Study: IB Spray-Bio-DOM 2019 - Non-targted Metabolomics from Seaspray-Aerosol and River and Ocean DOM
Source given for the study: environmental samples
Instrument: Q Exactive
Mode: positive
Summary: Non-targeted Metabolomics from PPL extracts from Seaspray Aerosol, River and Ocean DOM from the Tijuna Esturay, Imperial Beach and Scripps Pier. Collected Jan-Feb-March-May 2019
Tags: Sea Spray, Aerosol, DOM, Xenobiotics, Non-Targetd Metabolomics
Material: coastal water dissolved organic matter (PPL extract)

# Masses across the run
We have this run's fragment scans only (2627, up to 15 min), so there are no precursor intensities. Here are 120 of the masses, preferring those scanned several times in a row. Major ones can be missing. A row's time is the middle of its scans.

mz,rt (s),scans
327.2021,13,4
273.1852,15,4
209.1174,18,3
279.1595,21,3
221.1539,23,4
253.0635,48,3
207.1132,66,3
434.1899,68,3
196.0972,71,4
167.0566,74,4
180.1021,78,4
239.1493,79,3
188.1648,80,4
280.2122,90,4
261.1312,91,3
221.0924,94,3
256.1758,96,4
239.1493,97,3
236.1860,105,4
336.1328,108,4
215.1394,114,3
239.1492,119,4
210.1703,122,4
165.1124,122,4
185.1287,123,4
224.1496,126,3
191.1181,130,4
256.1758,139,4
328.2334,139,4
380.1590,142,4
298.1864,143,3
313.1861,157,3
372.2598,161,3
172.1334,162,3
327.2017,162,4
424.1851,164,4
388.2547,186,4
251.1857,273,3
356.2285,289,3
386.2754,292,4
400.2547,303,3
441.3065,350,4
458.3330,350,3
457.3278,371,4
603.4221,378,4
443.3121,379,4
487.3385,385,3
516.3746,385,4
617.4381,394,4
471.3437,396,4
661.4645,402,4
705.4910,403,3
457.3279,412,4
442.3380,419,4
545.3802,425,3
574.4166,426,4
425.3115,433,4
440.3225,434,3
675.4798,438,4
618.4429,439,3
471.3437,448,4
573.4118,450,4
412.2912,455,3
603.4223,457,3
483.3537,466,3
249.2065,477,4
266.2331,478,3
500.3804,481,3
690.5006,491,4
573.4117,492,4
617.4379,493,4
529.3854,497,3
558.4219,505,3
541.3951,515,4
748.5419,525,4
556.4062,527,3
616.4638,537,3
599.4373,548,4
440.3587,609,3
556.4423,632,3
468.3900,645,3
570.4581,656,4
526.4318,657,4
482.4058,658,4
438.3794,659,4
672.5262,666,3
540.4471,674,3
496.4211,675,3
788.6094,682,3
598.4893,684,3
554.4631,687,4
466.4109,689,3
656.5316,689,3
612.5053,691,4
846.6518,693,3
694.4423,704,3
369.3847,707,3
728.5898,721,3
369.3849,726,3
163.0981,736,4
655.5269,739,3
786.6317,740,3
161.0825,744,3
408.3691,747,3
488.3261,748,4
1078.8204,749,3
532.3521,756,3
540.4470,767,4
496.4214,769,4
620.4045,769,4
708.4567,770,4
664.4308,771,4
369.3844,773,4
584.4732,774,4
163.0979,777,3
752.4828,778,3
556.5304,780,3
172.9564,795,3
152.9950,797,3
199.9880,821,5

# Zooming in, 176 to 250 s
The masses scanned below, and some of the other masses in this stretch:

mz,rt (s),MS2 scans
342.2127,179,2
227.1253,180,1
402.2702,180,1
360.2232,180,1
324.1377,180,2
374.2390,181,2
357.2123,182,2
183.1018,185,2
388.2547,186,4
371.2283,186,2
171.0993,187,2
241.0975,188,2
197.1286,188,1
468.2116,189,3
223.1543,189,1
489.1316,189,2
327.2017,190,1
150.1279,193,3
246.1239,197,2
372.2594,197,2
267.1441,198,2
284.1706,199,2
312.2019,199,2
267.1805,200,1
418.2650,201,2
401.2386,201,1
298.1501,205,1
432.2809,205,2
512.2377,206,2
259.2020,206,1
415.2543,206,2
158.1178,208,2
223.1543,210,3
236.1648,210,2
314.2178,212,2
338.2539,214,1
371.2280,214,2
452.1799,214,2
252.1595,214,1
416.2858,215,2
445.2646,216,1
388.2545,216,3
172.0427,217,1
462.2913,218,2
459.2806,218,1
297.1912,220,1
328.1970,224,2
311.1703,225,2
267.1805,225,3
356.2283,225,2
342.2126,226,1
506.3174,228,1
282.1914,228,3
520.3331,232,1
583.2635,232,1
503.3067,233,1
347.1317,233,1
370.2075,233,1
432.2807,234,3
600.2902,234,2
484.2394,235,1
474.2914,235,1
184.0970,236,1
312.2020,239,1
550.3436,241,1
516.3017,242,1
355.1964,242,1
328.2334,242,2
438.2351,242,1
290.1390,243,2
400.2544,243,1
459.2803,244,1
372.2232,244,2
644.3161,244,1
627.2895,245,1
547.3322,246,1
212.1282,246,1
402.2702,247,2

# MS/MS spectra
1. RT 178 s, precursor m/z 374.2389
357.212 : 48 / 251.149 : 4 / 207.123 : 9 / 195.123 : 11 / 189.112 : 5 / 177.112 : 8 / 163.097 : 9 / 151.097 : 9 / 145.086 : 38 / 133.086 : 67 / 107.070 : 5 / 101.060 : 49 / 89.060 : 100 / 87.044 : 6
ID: [M+NH4]+ of C15H32O9; a weak lead is 1,3-bis[2-[2-(2-hydroxyethoxy)ethoxy]ethoxy]propan-2-ol, OCCOCCOCCOCC(O)COCCOCCOCCO or something close to it. Likely class: Glycerolipids.
Annotated peaks:
m/z 357.212 C15H33O9+ (loss of NH3)
m/z 195.123 C8H19O5+
m/z 189.112 C9H17O4+
m/z 177.112 C8H17O4+
m/z 163.097 C7H15O4+
m/z 151.097 C6H15O4+
m/z 145.086 C7H13O3+
m/z 107.070 C4H11O3+
m/z 101.060 C5H9O2+
m/z 89.060 C4H9O2+
m/z 87.044 C4H7O2+
Chance of each structure for C15H32O9 [M+NH4]+:
1,3-bis[2-[2-(2-hydroxyethoxy)ethoxy]ethoxy]propan-2-ol, OCCOCCOCCOCC(O)COCCOCCOCCO 32%
OCCOCCOCC(COCCOCCO)OCCOCCO 7%
OCCOCCOCCOCCOCCOCCOCC(O)CO 4%
something else 57%

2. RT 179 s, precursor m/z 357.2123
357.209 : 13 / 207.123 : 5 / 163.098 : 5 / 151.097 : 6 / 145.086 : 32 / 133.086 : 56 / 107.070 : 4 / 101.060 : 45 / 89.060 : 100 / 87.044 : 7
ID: Comes out with scan 1, and together they fit one molecule, C15H32O9, as [M+NH4]+ there and [M+H]+ here. That would make the ion C15H33O9+.
Annotated peaks:
m/z 357.209 precursor
m/z 207.123 C9H19O5+
m/z 163.098 C7H15O4+
m/z 151.097 C6H15O4+
m/z 145.086 C7H13O3+
m/z 107.070 C4H11O3+
m/z 101.060 C5H9O2+
m/z 89.060 C4H9O2+
m/z 87.044 C4H7O2+
Chance of each structure for C15H32O9 [M+H]+:
1,3-bis[2-[2-(2-hydroxyethoxy)ethoxy]ethoxy]propan-2-ol, OCCOCCOCCOCC(O)COCCOCCOCCO 10%
OCCOCCOCCOCCOCC(O)COCCOCCO (in silico) 7%
something else 83%

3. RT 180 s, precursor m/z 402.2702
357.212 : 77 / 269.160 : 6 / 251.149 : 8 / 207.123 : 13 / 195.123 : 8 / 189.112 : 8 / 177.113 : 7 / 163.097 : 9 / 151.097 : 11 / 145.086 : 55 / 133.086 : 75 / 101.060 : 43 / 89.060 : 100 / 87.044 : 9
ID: C17H40NO9+; most likely C17H36O9 as [M+NH4]+. No structure assigned.
Annotated peaks:
m/z 357.212 C15H33O9+ (loss of C2H7N)
m/z 269.160 C11H25O7+
m/z 207.123 C9H19O5+
m/z 195.123 C8H19O5+
m/z 189.112 C9H17O4+
m/z 177.113 C8H17O4+
m/z 163.097 C7H15O4+
m/z 151.097 C6H15O4+
m/z 145.086 C7H13O3+
m/z 101.060 C5H9O2+
m/z 89.060 C4H9O2+
m/z 87.044 C4H7O2+

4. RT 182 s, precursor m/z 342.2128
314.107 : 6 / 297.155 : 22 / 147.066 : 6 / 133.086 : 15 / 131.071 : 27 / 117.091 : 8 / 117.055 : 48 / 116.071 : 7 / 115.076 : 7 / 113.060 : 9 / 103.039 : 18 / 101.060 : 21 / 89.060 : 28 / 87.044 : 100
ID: The ion is C14H32NO8+.
Annotated peaks:
m/z 297.155 C12H25O8+ (loss of C2H7N)
m/z 147.066 C6H11O4+
m/z 131.071 C6H11O3+
m/z 117.091 C6H13O2+
m/z 117.055 C5H9O3+
m/z 115.076 C6H11O2+
m/z 113.060 C6H9O2+
m/z 103.039 C4H7O3+
m/z 101.060 C5H9O2+
m/z 89.060 C4H9O2+
m/z 87.044 C4H7O2+

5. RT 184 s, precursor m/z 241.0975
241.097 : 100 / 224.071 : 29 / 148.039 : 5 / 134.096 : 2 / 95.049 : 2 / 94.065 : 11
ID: C14H13N2O2+; most likely C14H12N2O2 as [M+H]+. No structure assigned.
Annotated peaks:
m/z 241.097 precursor
m/z 224.071 C14H10NO2+ (loss of NH3)
m/z 148.039 C8H6NO2+ (loss of C6H7N)
m/z 95.049 C6H7O+
m/z 94.065 C6H8N+

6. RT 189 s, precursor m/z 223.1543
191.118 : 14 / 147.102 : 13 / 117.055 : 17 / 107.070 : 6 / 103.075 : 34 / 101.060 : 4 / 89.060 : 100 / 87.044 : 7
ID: C10H23O5+; most likely C10H22O5 as [M+H]+. No structure assigned.
Annotated peaks:
m/z 147.102 C7H15O3+ (loss of C3H8O2)
m/z 117.055 C5H9O3+
m/z 107.070 C4H11O3+
m/z 103.075 C5H11O2+
m/z 101.060 C5H9O2+
m/z 89.060 C4H9O2+
m/z 87.044 C4H7O2+
Chance of each structure for C10H22O5 [M+H]+:
CC(O)COC(C)COCCOCCO (in silico) 16%
2-[2-[2-(2-hydroxyethoxy)ethoxy]propoxy]propan-1-ol, CC(CO)OCC(C)OCCOCCO 8%
CC(CO)OC(C)COCCOCCO (in silico) 3%
something else 73%

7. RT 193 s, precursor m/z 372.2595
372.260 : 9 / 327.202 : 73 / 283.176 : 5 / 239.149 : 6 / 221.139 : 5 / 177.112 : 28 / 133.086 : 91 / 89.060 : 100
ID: C16H38NO8+; most likely C16H34O8 as [M+NH4]+. No structure assigned. Likely class: Organooxygen compounds.
Annotated peaks:
m/z 372.260 precursor
m/z 327.202 C14H31O8+ (loss of C2H7N)
m/z 283.176 C12H27O7+ (loss of C4H11NO)
m/z 239.149 C10H23O6+
m/z 177.112 C8H17O4+
m/z 89.060 C4H9O2+
Chance of each structure for C16H34O8 [M+NH4]+:
CCOCCOCCOCCOCCOCCOCCOCCO 20%
something else 80%

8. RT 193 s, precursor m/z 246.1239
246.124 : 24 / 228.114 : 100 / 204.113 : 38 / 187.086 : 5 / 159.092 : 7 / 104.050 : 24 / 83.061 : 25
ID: [M+H]+, C13H15N3O2, CC(=O)Nc1c(C)n(C)n(-c2ccccc2)c1=O, 4-Acetamidoantipyrine [level 2].
Annotated peaks:
m/z 246.124 precursor
m/z 228.114 C13H14N3O+ (loss of H2O)
m/z 204.113 C11H14N3O+ (loss of C2H2O)
m/z 187.086 C11H11N2O+ from *c1c(C)n(C)n(-c2ccccc2)c1=O
m/z 159.092 C10H11N2+ (loss of C3H5NO2)
m/z 104.050 C7H6N+
m/z 83.061 C4H7N2+

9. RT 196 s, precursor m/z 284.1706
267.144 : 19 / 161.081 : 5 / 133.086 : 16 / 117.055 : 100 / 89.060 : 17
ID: [M+NH4]+ of C11H22O7; best candidate, uncertain: COC(=O)COCCOCCOCCOCCO.
Annotated peaks:
m/z 267.144 C11H23O7+ (loss of NH3)
m/z 117.055 C5H9O3+
m/z 89.060 C4H9O2+
Chance of each structure for C11H22O7 [M+NH4]+:
COC(=O)COCCOCCOCCOCCO 69%
something else 31%

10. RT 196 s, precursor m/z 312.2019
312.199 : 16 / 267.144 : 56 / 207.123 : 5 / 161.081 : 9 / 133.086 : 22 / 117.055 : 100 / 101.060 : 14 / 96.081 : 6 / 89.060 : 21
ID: C13H30NO7+; most likely C13H26O7 as [M+NH4]+. No structure assigned.
Annotated peaks:
m/z 312.199 precursor
m/z 267.144 C11H23O7+ (loss of C2H7N)
m/z 207.123 C9H19O5+
m/z 161.081 C7H13O4+
m/z 117.055 C5H9O3+
m/z 101.060 C5H9O2+
m/z 89.060 C4H9O2+
Chance of each structure for C13H26O7 [M+NH4]+:
CCOCCOCCOCCOCCOCC(=O)OC 8%
CCOC(=O)CCOCCOCCOCCOCCO 7%
something else 85%

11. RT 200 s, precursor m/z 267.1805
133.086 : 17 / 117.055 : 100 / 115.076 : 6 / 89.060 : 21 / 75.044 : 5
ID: C12H27O6+; most likely C12H26O6 as [M+H]+. No structure assigned.
Annotated peaks:
m/z 117.055 C5H9O3+
m/z 115.076 C6H11O2+
m/z 89.060 C4H9O2+
m/z 75.044 C3H7O2+
Chance of each structure for C12H26O6 [M+H]+:
1-[2,3-bis(2-hydroxypropoxy)propoxy]propan-2-ol, CC(O)COCC(COCC(C)O)OCC(C)O 7%
3-[2,3-bis(3-hydroxypropoxy)propoxy]propan-1-ol, OCCCOCC(COCCCO)OCCCO 7%
something else 86%

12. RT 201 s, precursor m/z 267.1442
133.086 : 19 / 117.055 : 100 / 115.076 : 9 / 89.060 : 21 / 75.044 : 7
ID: Appears at about the same time as scan 9, and together they fit one molecule, C11H22O7, as [M+NH4]+ there and [M+H]+ here. So this ion is probably C11H23O7+.
Annotated peaks:
m/z 117.055 C5H9O3+
m/z 115.076 C6H11O2+
m/z 89.060 C4H9O2+
m/z 75.044 C3H7O2+

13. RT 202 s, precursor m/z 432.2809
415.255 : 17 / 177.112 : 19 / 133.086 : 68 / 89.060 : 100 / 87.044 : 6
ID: Likely Nonaethylene glycol, OCCOCCOCCOCCOCCOCCOCCOCCOCCO (C18H38O10, [M+NH4]+). Likely class: Organooxygen compounds.
Annotated peaks:
m/z 415.255 C18H39O10+ (loss of NH3)
m/z 177.112 C8H17O4+ from *CCOCCOCCOCCO
m/z 89.060 C4H9O2+ from *CCOCCO
m/z 87.044 C4H7O2+
Chance of each structure for C18H38O10 [M+NH4]+:
Nonaethylene glycol, OCCOCCOCCOCCOCCOCCOCCOCCOCCO 72%
something else 28%

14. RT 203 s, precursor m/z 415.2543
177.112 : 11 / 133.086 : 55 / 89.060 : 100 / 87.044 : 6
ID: Elutes with scan 13, and together they fit one molecule, C18H38O10, as [M+NH4]+ there and [M+H]+ here. C18H38O10, [M+H]+: Nonaethylene glycol or an isomer (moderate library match). C(CO)OCCOCCOCCOCCOCCOCCOCCOCCO.
Annotated peaks:
m/z 177.112 C8H17O4+
m/z 89.060 C4H9O2+
m/z 87.044 C4H7O2+

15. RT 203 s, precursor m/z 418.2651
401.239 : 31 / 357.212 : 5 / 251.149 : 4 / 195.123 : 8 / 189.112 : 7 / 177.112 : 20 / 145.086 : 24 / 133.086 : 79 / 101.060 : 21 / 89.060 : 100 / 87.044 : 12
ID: C17H40NO10+; most likely C17H36O10 as [M+NH4]+. No structure assigned.
Annotated peaks:
m/z 401.239 C17H37O10+ (loss of NH3)
m/z 357.212 C15H33O9+ (loss of C2H7NO)
m/z 195.123 C8H19O5+
m/z 189.112 C9H17O4+
m/z 177.112 C8H17O4+
m/z 145.086 C7H13O3+
m/z 101.060 C5H9O2+
m/z 89.060 C4H9O2+
m/z 87.044 C4H7O2+
Chance of each structure for C17H36O10 [M+NH4]+:
OCCOCCOCCOCCOCCOCC(O)COCCOCCO (in silico) 8%
OCCOCCOCCOCCOCC(O)COCCOCCOCCO (in silico) 7%
something else 85%

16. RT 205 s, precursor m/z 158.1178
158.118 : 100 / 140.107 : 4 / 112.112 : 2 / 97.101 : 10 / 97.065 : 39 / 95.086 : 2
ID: The ion is C8H16NO2+.
Annotated peaks:
m/z 158.118 precursor
m/z 140.107 C8H14NO+ (loss of H2O)
m/z 112.112 C7H14N+ (loss of CH2O2)
m/z 97.101 C7H13+ (loss of CH3NO2)
m/z 97.065 C6H9O+ (loss of C2H7NO)
m/z 95.086 C7H11+ (loss of CH5NO2)

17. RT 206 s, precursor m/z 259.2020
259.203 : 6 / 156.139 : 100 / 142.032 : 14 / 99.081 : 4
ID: Ion formula probably C13H27N2O3+.
Annotated peaks:
m/z 259.203 precursor
m/z 156.139 C9H18NO+
m/z 99.081 C6H11O+

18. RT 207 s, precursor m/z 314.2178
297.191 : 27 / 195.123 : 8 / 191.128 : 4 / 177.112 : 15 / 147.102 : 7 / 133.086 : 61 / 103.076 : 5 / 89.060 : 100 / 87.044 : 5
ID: C13H32NO7+; most likely C13H28O7 as [M+NH4]+. No structure assigned.
Annotated peaks:
m/z 297.191 C13H29O7+ (loss of NH3)
m/z 195.123 C8H19O5+
m/z 147.102 C7H15O3+
m/z 103.076 C5H11O2+
m/z 89.060 C4H9O2+
m/z 87.044 C4H7O2+

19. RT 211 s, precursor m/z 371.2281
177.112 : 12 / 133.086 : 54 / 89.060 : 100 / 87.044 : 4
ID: The ion is C16H35O9+.
Annotated peaks:
m/z 177.112 C8H17O4+
m/z 89.060 C4H9O2+
m/z 87.044 C4H7O2+

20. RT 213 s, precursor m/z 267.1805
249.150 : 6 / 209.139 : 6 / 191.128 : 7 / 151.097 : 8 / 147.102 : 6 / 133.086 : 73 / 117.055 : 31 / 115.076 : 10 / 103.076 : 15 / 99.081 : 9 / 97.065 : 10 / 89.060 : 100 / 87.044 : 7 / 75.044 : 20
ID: C12H27O6+; most likely C12H26O6 as [M+H]+. No structure assigned.
Annotated peaks:
m/z 209.139 C9H21O5+ (loss of C3H6O)
m/z 191.128 C9H19O4+ (loss of C3H8O2)
m/z 151.097 C6H15O4+
m/z 147.102 C7H15O3+
m/z 117.055 C5H9O3+
m/z 115.076 C6H11O2+
m/z 103.076 C5H11O2+
m/z 99.081 C6H11O+
m/z 97.065 C6H9O+
m/z 89.060 C4H9O2+
m/z 87.044 C4H7O2+
m/z 75.044 C3H7O2+

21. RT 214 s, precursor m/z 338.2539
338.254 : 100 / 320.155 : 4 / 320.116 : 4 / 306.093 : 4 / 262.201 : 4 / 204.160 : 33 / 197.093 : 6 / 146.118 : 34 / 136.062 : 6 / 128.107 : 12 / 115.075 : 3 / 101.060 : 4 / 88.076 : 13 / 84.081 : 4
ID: Ion formula probably C16H36NO6+.
Annotated peaks:
m/z 338.254 precursor
m/z 262.201 C13H28NO4+ (loss of C3H8O2)
m/z 204.160 C10H22NO3+
m/z 146.118 C7H16NO2+
m/z 128.107 C7H14NO+
m/z 115.075 C6H11O2+
m/z 101.060 C5H9O2+
m/z 88.076 C4H10NO+
m/z 84.081 C5H10N+

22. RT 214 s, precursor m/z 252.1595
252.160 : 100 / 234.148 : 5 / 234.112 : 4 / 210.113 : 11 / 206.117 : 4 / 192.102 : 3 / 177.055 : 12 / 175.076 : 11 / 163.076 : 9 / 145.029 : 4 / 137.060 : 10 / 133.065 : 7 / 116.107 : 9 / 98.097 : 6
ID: C14H22NO3+; most likely C14H21NO3 as [M+H]+. No structure assigned. Likely class: Organooxygen compounds.
Annotated peaks:
m/z 252.160 precursor
m/z 210.113 C11H16NO3+ (loss of C3H6)
m/z 206.117 C12H16NO2+ (loss of C2H6O)
m/z 192.102 C11H14NO2+ (loss of C3H8O)
m/z 175.076 C11H11O2+
m/z 163.076 C10H11O2+ (loss of C4H11NO)
m/z 137.060 C8H9O2+
m/z 133.065 C9H9O+
m/z 116.107 C6H14NO+
m/z 98.097 C6H12N+
Chance of each structure for C14H21NO3 [M+H]+:
1-[4-[2-hydroxy-3-(propan-2-ylamino)propoxy]phenyl]ethanone, CC(=O)c1ccc(OCC(O)CNC(C)C)cc1 50%
1-[3-[2-hydroxy-3-(propan-2-ylamino)propoxy]phenyl]ethanone, CC(=O)c1cccc(OCC(O)CNC(C)C)c1 5%
something else 45%

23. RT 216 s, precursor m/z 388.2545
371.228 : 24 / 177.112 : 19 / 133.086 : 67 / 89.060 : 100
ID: [M+NH4]+ of C16H34O9; best candidate, uncertain: Octaethylene glycol, OCCOCCOCCOCCOCCOCCOCCOCCO. Likely class: Organooxygen compounds.
Annotated peaks:
m/z 371.228 C16H35O9+ (loss of NH3)
m/z 177.112 C8H17O4+
m/z 89.060 C4H9O2+
Chance of each structure for C16H34O9 [M+NH4]+:
Octaethylene glycol, OCCOCCOCCOCCOCCOCCOCCOCCO 60%
something else 40%

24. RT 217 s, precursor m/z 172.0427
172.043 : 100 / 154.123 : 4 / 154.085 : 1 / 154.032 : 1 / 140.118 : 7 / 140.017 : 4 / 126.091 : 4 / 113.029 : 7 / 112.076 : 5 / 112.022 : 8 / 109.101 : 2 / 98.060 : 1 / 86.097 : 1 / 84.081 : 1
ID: Losses from the precursor: CH4O to 140.017, C2H4O2 to 112.022. Low-mass fragments fit 112.076 C6H10NO+, 98.060 C5H8NO+, 84.081 C5H10N+.

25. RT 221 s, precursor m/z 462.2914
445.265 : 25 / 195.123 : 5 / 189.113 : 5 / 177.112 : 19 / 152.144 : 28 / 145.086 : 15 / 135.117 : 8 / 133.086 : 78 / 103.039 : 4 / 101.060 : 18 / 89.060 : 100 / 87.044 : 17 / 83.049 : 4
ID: The ion is C19H44NO11+.
Annotated peaks:
m/z 445.265 C19H41O11+ (loss of NH3)
m/z 195.123 C8H19O5+
m/z 189.113 C9H17O4+
m/z 177.112 C8H17O4+
m/z 152.144 C10H18N+
m/z 145.086 C7H13O3+
m/z 135.117 C10H15+
m/z 103.039 C4H7O3+
m/z 101.060 C5H9O2+
m/z 89.060 C4H9O2+
m/z 87.044 C4H7O2+
m/z 83.049 C5H7O+

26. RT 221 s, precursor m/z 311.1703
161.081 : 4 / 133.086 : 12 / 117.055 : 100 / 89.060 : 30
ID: The ion is C13H27O8+.
Annotated peaks:
m/z 161.081 C7H13O4+
m/z 117.055 C5H9O3+
m/z 89.060 C4H9O2+

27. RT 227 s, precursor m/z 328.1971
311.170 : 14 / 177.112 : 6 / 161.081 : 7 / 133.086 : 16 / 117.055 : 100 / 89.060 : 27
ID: Likely COC(=O)COCCOCCOCCOCCOCCO (C13H26O8, [M+NH4]+).
Annotated peaks:
m/z 311.170 C13H27O8+ (loss of NH3)
m/z 177.112 C8H17O4+ from *CCOCCOCCOCCO
m/z 161.081 C7H13O4+
m/z 117.055 C5H9O3+
m/z 89.060 C4H9O2+ from *CCOCCO
Chance of each structure for C13H26O8 [M+NH4]+:
COC(=O)COCCOCCOCCOCCOCCO 73%
something else 27%

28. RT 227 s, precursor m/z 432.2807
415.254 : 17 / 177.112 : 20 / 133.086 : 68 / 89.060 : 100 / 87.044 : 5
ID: Likely Nonaethylene glycol, OCCOCCOCCOCCOCCOCCOCCOCCOCCO (C18H38O10, [M+NH4]+).
Annotated peaks:
m/z 415.254 C18H39O10+ (loss of NH3)
m/z 177.112 C8H17O4+ from *CCOCCOCCOCCO
m/z 89.060 C4H9O2+ from *CCOCCO
m/z 87.044 C4H7O2+
Chance of each structure for C18H38O10 [M+NH4]+:
Nonaethylene glycol, OCCOCCOCCOCCOCCOCCOCCOCCOCCO 72%
something else 28%

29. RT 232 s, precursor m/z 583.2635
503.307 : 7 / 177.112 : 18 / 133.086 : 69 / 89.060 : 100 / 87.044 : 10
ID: [M+H]+ of C22H46O15S; best candidate, uncertain: O=S(=O)(O)OCCOCCOCCOCCOCCOCCOCCOCCOCCOCCOCCO. Likely class: Organic sulfuric acids and derivatives.
Annotated peaks:
m/z 503.307 C22H47O12+ (loss of SO3)
m/z 177.112 C8H17O4+
m/z 89.060 C4H9O2+
m/z 87.044 C4H7O2+
Chance of each structure for C22H46O15S [M+H]+:
O=S(=O)(O)OCCOCCOCCOCCOCCOCCOCCOCCOCCOCCOCCO 52%
something else 48%

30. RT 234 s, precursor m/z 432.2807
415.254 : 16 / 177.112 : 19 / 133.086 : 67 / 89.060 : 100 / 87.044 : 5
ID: Likely Nonaethylene glycol, OCCOCCOCCOCCOCCOCCOCCOCCOCCO (C18H38O10, [M+NH4]+). Likely class: Organooxygen compounds.
Annotated peaks:
m/z 415.254 C18H39O10+ (loss of NH3)
m/z 177.112 C8H17O4+ from *CCOCCOCCOCCO
m/z 89.060 C4H9O2+ from *CCOCCO
m/z 87.044 C4H7O2+
Chance of each structure for C18H38O10 [M+NH4]+:
Nonaethylene glycol, OCCOCCOCCOCCOCCOCCOCCOCCOCCO 72%
something else 28%

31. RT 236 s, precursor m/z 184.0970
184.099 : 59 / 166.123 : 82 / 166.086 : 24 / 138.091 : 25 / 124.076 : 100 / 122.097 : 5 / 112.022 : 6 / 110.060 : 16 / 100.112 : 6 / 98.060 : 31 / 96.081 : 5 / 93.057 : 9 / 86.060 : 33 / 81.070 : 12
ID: Losses from the precursor: H2O to 166.086, CH2O2 to 138.091, C2H4O2 to 124.076. Low-mass fragments fit 138.091 C8H12NO+, 124.076 C7H10NO+, 110.060 C6H8NO+, 98.060 C5H8NO+, 96.081 C6H10N+, 86.060 C4H8NO+, 81.070 C6H9+.

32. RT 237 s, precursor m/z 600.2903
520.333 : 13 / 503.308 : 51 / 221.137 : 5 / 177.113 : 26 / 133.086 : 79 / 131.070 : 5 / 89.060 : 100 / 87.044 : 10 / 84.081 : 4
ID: Appears at about the same time as scan 29, and the two masses fit one molecule, C22H46O15S, as [M+H]+ there and [M+NH4]+ here. [M+NH4]+ of C22H46O15S; best candidate, uncertain: O=S(=O)(O)OCCOCCOCCOCCOCCOCCOCCOCCOCCOCCOCCO.
Annotated peaks:
m/z 503.308 C22H47O12+ (loss of H3NO3S)
m/z 177.113 C8H17O4+
m/z 131.070 C6H11O3+
m/z 89.060 C4H9O2+
m/z 87.044 C4H7O2+
Chance of each structure for C22H46O15S [M+NH4]+:
O=S(=O)(O)OCCOCCOCCOCCOCCOCCOCCOCCOCCOCCOCCO 67%
something else 33%

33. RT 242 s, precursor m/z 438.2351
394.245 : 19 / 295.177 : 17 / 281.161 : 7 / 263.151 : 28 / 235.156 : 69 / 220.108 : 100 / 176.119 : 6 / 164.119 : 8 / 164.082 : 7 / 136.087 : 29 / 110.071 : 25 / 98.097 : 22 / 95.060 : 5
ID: Candidate ion formulas, none certain: C20H32N5O6+ 0.37. Losses from the precursor: CO2 to 394.245, C8H13NO5 to 235.156. Low-mass fragments fit 164.119 C9H14N3+, 136.087 C7H10N3+, 110.071 C5H8N3+, 98.097 C6H12N+, 95.060 C5H7N2+.

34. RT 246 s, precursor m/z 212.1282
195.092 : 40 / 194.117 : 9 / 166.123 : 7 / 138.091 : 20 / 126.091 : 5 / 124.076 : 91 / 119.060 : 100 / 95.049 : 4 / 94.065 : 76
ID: The ion is C11H18NO3+.
Annotated peaks:
m/z 194.117 C11H16NO2+ (loss of H2O)
m/z 166.123 C10H16NO+ (loss of CH2O2)
m/z 138.091 C8H12NO+ (loss of C3H6O2)
m/z 126.091 C7H12NO+ (loss of C4H6O2)
m/z 124.076 C7H10NO+ (loss of C4H8O2)
m/z 95.049 C6H7O+
m/z 94.065 C6H8N+

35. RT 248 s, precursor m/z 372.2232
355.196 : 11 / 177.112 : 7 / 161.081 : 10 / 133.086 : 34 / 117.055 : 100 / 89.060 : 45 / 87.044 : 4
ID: Likely COC(=O)COCCOCCOCCOCCOCCOCCO (C15H30O9, [M+NH4]+).
Annotated peaks:
m/z 355.196 C15H31O9+ (loss of NH3)
m/z 177.112 C8H17O4+ from *CCOCCOCCOCCO
m/z 161.081 C7H13O4+
m/z 117.055 C5H9O3+
m/z 89.060 C4H9O2+ from *CCOCCO
m/z 87.044 C4H7O2+
Chance of each structure for C15H30O9 [M+NH4]+:
COC(=O)COCCOCCOCCOCCOCCOCCO 73%
O=C(O)CCOCCOCCOCCOCCOCCOCCO 5%
something else 22%

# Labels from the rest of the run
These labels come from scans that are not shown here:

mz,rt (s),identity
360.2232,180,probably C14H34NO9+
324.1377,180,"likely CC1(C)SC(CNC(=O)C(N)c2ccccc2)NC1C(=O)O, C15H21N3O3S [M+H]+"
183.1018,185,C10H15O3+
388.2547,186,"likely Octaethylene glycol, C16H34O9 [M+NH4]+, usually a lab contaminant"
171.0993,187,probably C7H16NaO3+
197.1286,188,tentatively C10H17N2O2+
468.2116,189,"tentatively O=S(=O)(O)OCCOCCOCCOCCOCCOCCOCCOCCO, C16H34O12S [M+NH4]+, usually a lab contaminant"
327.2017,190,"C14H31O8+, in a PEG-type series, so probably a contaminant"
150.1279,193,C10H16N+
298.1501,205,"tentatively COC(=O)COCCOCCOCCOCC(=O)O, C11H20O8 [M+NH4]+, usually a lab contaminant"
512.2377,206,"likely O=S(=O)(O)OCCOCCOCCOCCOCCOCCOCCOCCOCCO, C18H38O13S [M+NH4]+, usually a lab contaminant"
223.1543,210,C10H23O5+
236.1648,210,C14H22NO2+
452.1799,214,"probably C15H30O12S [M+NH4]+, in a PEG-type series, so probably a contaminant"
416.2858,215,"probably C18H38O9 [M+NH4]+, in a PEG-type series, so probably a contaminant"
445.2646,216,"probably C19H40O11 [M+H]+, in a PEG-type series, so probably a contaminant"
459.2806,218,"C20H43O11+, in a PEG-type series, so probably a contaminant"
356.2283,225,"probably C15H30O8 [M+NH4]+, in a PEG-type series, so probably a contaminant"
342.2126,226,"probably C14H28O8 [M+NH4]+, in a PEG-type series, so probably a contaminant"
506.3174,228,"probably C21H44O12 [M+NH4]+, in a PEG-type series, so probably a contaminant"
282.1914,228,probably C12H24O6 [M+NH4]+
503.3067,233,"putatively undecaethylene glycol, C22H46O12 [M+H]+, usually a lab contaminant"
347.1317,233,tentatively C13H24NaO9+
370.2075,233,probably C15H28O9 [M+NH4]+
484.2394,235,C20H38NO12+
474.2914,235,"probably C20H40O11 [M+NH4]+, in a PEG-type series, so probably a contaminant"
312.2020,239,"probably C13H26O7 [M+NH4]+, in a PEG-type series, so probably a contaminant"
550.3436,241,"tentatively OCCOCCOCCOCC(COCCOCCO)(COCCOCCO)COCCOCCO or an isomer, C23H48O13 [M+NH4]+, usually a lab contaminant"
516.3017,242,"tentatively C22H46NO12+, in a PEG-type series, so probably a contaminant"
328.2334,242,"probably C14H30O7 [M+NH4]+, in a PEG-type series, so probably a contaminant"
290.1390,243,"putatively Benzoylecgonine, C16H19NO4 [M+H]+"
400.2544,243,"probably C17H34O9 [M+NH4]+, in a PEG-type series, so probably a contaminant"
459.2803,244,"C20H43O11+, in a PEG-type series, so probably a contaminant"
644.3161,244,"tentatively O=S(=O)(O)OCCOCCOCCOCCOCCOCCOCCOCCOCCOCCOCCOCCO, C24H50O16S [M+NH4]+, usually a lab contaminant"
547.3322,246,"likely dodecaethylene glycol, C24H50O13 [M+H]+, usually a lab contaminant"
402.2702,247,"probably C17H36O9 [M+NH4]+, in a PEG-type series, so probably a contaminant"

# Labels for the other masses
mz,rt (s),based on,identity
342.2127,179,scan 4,"C14H32NO8+, in a PEG-type series, so probably a contaminant"
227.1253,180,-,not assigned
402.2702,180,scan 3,probably C17H36O9 [M+NH4]+
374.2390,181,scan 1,"tentatively 1,3-bis[2-[2-(2-hydroxyethoxy)ethoxy]ethoxy]propan-2-ol or an isomer, C15H32O9 [M+NH4]+, usually a lab contaminant"
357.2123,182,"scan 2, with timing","probably [M+H]+ of the molecule that gives 374.2390 (C15H32O9), usually a lab contaminant"
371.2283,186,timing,"probably [M+H]+ of the molecule that gives 388.2547 (likely Octaethylene glycol), usually a lab contaminant"
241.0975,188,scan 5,probably C14H12N2O2 [M+H]+
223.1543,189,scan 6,probably C10H22O5 [M+H]+
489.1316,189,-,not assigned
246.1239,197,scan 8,"putatively 4-Acetamidoantipyrine, C13H15N3O2 [M+H]+"
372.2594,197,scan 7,"probably C16H34O8 [M+NH4]+, in a PEG-type series, so probably a contaminant"
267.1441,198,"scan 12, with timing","probably [M+H]+ of the molecule that gives 284.1706 (tentatively COC(=O)COCCOCCOCCOCCO), usually a lab contaminant"
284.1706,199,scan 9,"tentatively COC(=O)COCCOCCOCCOCCO, C11H22O7 [M+NH4]+, usually a lab contaminant"
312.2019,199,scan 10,"probably C13H26O7 [M+NH4]+, in a PEG-type series, so probably a contaminant"
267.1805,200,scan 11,probably C12H26O6 [M+H]+
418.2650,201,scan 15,"probably C17H36O10 [M+NH4]+, in a PEG-type series, so probably a contaminant"
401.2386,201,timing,"probably [M+H]+ of the molecule that gives 418.2650 (C17H36O10), in a PEG-type series, so probably a contaminant"
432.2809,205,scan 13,"likely Nonaethylene glycol, C18H38O10 [M+NH4]+, usually a lab contaminant"
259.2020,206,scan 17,tentatively C13H27N2O3+
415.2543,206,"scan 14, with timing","probably [M+H]+ of the molecule that gives 432.2809 (likely Nonaethylene glycol), usually a lab contaminant"
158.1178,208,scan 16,C8H16NO2+
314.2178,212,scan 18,"probably C13H28O7 [M+NH4]+, in a PEG-type series, so probably a contaminant"
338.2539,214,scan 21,tentatively C16H36NO6+
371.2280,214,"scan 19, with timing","probably [M+H]+ of the molecule that gives 388.2545 (tentatively Octaethylene glycol), usually a lab contaminant"
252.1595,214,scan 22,probably C14H21NO3 [M+H]+
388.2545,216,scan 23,"tentatively Octaethylene glycol, C16H34O9 [M+NH4]+, usually a lab contaminant"
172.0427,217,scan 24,not assigned
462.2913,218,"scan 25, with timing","probably [M+NH4]+ of the molecule that gives 445.2646 (C19H40O11), in a PEG-type series, so probably a contaminant"
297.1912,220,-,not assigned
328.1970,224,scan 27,"likely COC(=O)COCCOCCOCCOCCOCCO, C13H26O8 [M+NH4]+, usually a lab contaminant"
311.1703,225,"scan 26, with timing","probably [M+H]+ of the molecule that gives 328.1970 (likely COC(=O)COCCOCCOCCOCCOCCO), usually a lab contaminant"
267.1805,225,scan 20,probably C12H26O6 [M+H]+
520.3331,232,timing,"probably [M+NH4]+ of the molecule that gives 503.3067 (putatively undecaethylene glycol), usually a lab contaminant"
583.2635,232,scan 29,"tentatively O=S(=O)(O)OCCOCCOCCOCCOCCOCCOCCOCCOCCOCCOCCO, C22H46O15S [M+H]+, usually a lab contaminant"
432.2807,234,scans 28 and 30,"likely Nonaethylene glycol, C18H38O10 [M+NH4]+, usually a lab contaminant"
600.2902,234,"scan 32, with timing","probably [M+NH4]+ of the molecule that gives 583.2635 (tentatively O=S(=O)(O)OCCOCCOCCOCCOCCOCCOCCOCCOCCOCCOCCO), usually a lab contaminant"
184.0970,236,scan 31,not assigned
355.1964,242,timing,"probably [M+H]+ of the molecule that gives 372.2232 (likely COC(=O)COCCOCCOCCOCCOCCOCCO), usually a lab contaminant"
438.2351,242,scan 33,not assigned
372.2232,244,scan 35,"likely COC(=O)COCCOCCOCCOCCOCCOCCO, C15H30O9 [M+NH4]+, usually a lab contaminant"
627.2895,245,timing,"probably [M+H]+ of the molecule that gives 644.3161 (C24H50O16S), usually a lab contaminant"
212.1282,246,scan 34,C11H18NO3+

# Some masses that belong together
- At 181 s, 2 masses probably come from one molecule, tentatively 1,3-bis[2-[2-(2-hydroxyethoxy)ethoxy]ethoxy]propan-2-ol or an isomer (C15H32O9), usually a lab contaminant: 374.2390 [M+NH4]+ and 357.2123 [M+H]+.
- At 186 s, 2 masses probably come from one molecule, likely Octaethylene glycol (C16H34O9), usually a lab contaminant: 388.2547 [M+NH4]+ and 371.2283 [M+H]+.
- At 199 s, 2 masses probably come from one molecule, tentatively COC(=O)COCCOCCOCCOCCO (C11H22O7), usually a lab contaminant: 284.1706 [M+NH4]+ and 267.1441 [M+H]+.
- At 201 s, 2 masses probably come from one molecule, C17H36O10, in a PEG-type series, so probably a contaminant: 418.2650 [M+NH4]+ and 401.2386 [M+H]+.
- At 205 s, 2 masses probably come from one molecule, likely Nonaethylene glycol (C18H38O10), usually a lab contaminant: 432.2809 [M+NH4]+ and 415.2543 [M+H]+.
- At 216 s, 2 masses probably come from one molecule, C19H40O11, in a PEG-type series, so probably a contaminant: 445.2646 [M+H]+ and 462.2913 [M+NH4]+.
- At 216 s, 2 masses probably come from one molecule, tentatively Octaethylene glycol (C16H34O9), usually a lab contaminant: 388.2545 [M+NH4]+ and 371.2280 [M+H]+.
- At 224 s, 2 masses probably come from one molecule, likely COC(=O)COCCOCCOCCOCCOCCO (C13H26O8), usually a lab contaminant: 328.1970 [M+NH4]+ and 311.1703 [M+H]+.
- At 232 s, 2 masses probably come from one molecule, tentatively O=S(=O)(O)OCCOCCOCCOCCOCCOCCOCCOCCOCCOCCOCCO (C22H46O15S), usually a lab contaminant: 583.2635 [M+H]+ and 600.2902 [M+NH4]+.
- At 233 s, 2 masses probably come from one molecule, putatively undecaethylene glycol (C22H46O12), usually a lab contaminant: 503.3067 [M+H]+ and 520.3331 [M+NH4]+.
- At 244 s, 2 masses probably come from one molecule, likely COC(=O)COCCOCCOCCOCCOCCOCCO (C15H30O9), usually a lab contaminant: 372.2232 [M+NH4]+ and 355.1964 [M+H]+.
- At 244 s, 2 masses probably come from one molecule, tentatively O=S(=O)(O)OCCOCCOCCOCCOCCOCCOCCOCCOCCOCCOCCOCCO (C24H50O16S), usually a lab contaminant: 644.3161 [M+NH4]+ and 627.2895 [M+H]+.